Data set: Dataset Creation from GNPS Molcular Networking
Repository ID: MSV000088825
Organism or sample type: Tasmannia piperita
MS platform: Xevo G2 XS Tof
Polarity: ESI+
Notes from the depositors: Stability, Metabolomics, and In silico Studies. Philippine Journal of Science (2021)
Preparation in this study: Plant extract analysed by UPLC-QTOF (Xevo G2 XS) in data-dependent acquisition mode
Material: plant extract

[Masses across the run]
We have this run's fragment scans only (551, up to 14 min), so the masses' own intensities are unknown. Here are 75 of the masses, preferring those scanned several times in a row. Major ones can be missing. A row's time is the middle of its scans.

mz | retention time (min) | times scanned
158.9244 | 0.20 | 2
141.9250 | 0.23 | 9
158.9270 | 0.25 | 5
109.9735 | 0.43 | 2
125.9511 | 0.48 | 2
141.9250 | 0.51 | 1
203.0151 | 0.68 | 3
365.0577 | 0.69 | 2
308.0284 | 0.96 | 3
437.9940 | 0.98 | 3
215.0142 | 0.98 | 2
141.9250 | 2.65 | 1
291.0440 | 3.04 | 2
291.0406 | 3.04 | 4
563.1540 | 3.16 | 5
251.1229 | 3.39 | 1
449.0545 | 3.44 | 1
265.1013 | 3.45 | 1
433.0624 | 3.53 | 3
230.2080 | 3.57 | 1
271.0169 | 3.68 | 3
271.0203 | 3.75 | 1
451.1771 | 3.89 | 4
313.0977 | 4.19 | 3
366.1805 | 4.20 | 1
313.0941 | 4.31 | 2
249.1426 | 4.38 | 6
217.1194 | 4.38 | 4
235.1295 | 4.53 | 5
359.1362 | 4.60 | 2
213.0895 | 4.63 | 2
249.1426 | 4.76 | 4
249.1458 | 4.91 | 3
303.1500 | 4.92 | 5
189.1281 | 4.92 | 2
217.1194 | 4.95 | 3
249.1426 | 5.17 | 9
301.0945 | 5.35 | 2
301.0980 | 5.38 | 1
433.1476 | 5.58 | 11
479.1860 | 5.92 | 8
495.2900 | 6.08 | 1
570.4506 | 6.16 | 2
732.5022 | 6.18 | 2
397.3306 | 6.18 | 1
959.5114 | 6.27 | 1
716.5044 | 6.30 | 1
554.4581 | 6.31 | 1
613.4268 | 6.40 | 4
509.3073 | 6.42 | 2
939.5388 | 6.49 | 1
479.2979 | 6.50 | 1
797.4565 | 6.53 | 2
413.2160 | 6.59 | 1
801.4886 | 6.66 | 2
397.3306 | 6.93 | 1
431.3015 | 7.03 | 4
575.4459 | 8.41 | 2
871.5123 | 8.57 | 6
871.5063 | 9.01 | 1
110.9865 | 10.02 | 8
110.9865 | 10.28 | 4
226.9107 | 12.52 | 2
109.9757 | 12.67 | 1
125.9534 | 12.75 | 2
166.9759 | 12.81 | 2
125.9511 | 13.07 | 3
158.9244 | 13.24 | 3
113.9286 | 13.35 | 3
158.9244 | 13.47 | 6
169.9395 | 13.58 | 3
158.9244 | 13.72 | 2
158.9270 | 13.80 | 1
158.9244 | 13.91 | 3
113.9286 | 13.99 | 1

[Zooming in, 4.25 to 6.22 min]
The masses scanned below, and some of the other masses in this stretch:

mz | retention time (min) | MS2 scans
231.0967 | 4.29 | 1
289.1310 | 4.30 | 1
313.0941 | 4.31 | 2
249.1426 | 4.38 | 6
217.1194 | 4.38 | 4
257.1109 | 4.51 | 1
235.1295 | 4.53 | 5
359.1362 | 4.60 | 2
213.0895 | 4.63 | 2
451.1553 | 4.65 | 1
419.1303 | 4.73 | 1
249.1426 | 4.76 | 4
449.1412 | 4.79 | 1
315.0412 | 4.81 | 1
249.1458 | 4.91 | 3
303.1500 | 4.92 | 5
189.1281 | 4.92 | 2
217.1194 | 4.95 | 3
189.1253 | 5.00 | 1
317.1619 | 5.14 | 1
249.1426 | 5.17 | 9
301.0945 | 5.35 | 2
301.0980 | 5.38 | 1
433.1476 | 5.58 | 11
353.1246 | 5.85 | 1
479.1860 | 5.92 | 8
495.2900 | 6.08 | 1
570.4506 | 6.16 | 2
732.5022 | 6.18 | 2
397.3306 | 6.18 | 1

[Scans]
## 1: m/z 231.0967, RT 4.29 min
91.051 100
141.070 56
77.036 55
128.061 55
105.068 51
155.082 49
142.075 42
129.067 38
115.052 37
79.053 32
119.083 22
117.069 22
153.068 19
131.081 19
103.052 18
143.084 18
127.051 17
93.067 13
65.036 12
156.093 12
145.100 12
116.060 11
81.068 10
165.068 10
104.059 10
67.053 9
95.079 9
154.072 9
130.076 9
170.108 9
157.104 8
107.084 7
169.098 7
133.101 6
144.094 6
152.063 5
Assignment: Formula: undetermined. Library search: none.

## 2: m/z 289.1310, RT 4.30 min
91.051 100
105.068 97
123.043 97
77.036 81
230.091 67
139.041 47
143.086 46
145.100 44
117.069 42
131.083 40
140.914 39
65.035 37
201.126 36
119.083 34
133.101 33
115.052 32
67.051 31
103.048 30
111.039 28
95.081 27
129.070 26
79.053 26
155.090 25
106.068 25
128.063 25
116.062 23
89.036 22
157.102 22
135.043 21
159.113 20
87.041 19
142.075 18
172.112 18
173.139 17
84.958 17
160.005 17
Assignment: Formula: undetermined. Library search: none.

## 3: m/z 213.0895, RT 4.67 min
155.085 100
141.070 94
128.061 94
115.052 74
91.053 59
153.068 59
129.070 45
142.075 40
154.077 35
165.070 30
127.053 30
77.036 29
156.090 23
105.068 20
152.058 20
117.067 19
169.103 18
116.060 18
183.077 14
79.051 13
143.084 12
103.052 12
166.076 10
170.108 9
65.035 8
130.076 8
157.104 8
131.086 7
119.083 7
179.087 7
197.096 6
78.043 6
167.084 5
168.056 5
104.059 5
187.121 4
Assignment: Precursor loses C2H4O2 to 153.068. Assigned ions: 155.085 C12H11+, 141.070 C11H9+, 129.070 C10H9+, 91.053 C7H7+. Ion formula probably C14H13O2+.

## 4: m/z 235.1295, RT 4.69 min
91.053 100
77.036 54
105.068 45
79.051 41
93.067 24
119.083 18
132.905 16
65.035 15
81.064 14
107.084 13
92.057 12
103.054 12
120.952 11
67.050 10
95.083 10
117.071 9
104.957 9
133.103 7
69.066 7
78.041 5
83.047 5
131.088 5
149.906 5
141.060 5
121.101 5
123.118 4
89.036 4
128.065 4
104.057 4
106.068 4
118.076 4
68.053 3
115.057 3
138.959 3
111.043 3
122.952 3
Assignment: Assigned product ions: 121.101 C9H13+, 117.071 C9H9+, 103.054 C8H7+, 83.047 C3H8NaO+. Ion C12H20NaO3+, likely [M+Na]+ of C12H20O3; structure open.

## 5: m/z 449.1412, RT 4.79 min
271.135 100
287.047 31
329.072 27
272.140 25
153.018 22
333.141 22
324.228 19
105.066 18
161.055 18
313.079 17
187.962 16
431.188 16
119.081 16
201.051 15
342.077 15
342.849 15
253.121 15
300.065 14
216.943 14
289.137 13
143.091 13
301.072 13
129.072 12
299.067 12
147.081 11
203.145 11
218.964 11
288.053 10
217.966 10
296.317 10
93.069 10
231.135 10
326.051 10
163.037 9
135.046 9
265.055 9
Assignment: Formula: undetermined. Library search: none.

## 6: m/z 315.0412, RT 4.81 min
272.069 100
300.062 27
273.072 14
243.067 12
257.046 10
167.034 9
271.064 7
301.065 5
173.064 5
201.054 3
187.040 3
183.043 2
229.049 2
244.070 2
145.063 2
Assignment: Reads as metal adduct ion.

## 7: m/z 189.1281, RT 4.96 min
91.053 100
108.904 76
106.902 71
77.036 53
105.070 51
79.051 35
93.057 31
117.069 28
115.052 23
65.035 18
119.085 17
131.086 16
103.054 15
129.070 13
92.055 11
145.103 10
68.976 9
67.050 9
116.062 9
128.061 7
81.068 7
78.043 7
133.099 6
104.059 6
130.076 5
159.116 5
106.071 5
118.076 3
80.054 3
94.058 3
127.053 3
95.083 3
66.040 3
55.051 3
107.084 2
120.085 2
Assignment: Ion formula probably C13H17O+. A better scan would help confirm this. Some main peaks are unassigned, so the spectrum may be mixed.

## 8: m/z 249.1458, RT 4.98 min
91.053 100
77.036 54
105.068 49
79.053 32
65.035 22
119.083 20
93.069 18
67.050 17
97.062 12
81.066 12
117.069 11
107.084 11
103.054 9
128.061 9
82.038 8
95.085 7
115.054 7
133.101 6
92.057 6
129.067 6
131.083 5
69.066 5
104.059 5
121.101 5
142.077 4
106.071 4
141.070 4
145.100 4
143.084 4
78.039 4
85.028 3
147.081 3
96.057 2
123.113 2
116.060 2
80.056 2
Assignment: Formula: undetermined. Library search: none.

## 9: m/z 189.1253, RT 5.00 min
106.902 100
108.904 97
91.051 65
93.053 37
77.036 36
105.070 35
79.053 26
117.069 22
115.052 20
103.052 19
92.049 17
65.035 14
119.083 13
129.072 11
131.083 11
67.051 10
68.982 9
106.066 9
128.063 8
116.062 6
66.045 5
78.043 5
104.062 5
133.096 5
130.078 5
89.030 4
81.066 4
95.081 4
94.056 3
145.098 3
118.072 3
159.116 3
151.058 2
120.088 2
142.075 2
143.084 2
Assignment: Ion formula probably C13H17O+. A better scan would help confirm this. Some main peaks are unassigned, so the spectrum may be mixed.

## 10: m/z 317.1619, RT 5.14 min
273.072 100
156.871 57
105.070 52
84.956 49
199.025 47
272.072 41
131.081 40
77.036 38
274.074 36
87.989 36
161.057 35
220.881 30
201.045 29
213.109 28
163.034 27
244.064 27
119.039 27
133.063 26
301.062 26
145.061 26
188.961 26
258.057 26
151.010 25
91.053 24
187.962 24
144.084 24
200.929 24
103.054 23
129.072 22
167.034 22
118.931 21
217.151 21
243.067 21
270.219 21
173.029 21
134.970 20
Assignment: Formula: undetermined. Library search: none.

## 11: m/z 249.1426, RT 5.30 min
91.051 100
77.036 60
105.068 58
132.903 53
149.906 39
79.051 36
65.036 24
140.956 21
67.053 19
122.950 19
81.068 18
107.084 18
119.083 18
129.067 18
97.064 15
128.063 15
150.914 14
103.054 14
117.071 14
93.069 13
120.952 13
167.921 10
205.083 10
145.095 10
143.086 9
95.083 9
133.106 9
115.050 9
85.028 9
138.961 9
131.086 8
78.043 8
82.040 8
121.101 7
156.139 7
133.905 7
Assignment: Formula: undetermined. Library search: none.

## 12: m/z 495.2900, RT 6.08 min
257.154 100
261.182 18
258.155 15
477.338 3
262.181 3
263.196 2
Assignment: Candidate ion formulas, none certain: C22H43N2O10+ 0.10. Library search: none.

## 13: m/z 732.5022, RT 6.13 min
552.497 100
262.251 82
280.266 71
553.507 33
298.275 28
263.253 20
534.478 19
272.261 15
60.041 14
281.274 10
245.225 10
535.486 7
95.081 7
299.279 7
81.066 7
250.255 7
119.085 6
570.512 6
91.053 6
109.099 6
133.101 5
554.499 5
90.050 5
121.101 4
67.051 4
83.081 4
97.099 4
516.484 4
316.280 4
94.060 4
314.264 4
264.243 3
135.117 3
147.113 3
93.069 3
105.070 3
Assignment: Formula: undetermined. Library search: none.

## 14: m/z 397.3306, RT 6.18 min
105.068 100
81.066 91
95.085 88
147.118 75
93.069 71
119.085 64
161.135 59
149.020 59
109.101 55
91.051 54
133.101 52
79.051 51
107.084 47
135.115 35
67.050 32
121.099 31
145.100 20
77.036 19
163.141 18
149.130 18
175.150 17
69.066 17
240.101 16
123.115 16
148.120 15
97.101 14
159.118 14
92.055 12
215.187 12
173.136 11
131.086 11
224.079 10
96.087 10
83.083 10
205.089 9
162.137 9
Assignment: Ion formula probably C24H45O4+. This spectrum alone may not be enough to confirm it. Some main peaks are unassigned, so the spectrum may be mixed.

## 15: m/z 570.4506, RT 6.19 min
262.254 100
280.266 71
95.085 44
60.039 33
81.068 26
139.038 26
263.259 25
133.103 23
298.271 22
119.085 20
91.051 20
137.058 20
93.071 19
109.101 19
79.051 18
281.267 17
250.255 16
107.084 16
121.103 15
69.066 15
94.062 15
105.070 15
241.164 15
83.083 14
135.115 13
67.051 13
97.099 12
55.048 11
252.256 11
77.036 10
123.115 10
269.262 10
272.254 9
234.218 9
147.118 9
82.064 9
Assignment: Formula: undetermined. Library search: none.

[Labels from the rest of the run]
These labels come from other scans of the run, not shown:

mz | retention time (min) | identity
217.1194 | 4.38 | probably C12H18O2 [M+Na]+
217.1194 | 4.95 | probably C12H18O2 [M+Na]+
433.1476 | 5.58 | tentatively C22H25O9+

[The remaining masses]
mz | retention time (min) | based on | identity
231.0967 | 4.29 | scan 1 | no label
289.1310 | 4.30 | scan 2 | no label
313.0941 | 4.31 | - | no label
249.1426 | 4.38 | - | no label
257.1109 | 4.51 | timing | probably [M+2Na-H]+ of the molecule that gives 235.1295 (C12H20O3)
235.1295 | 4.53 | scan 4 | probably C12H20O3 [M+Na]+
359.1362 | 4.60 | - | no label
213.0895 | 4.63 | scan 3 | tentatively C14H13O2+
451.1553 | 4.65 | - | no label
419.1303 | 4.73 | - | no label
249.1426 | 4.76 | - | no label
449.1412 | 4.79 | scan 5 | no label
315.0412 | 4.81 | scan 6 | probably a metal adduct ion
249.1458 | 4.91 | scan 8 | no label
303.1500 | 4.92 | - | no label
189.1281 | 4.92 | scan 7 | tentatively C13H17O+ (the spectrum may be mixed)
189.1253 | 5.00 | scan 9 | tentatively C13H17O+ (the spectrum may be mixed)
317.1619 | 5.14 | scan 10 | no label
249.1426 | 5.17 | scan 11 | no label
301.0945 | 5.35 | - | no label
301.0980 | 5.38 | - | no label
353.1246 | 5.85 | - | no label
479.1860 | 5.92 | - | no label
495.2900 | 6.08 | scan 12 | no label
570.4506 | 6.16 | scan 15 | no label
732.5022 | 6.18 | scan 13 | no label
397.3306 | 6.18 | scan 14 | tentatively C24H45O4+ (the spectrum may be mixed)

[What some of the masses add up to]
- At 4.53 min, 2 masses probably come from one molecule, C12H20O3: 235.1295 [M+Na]+ and 257.1109 [M+2Na-H]+.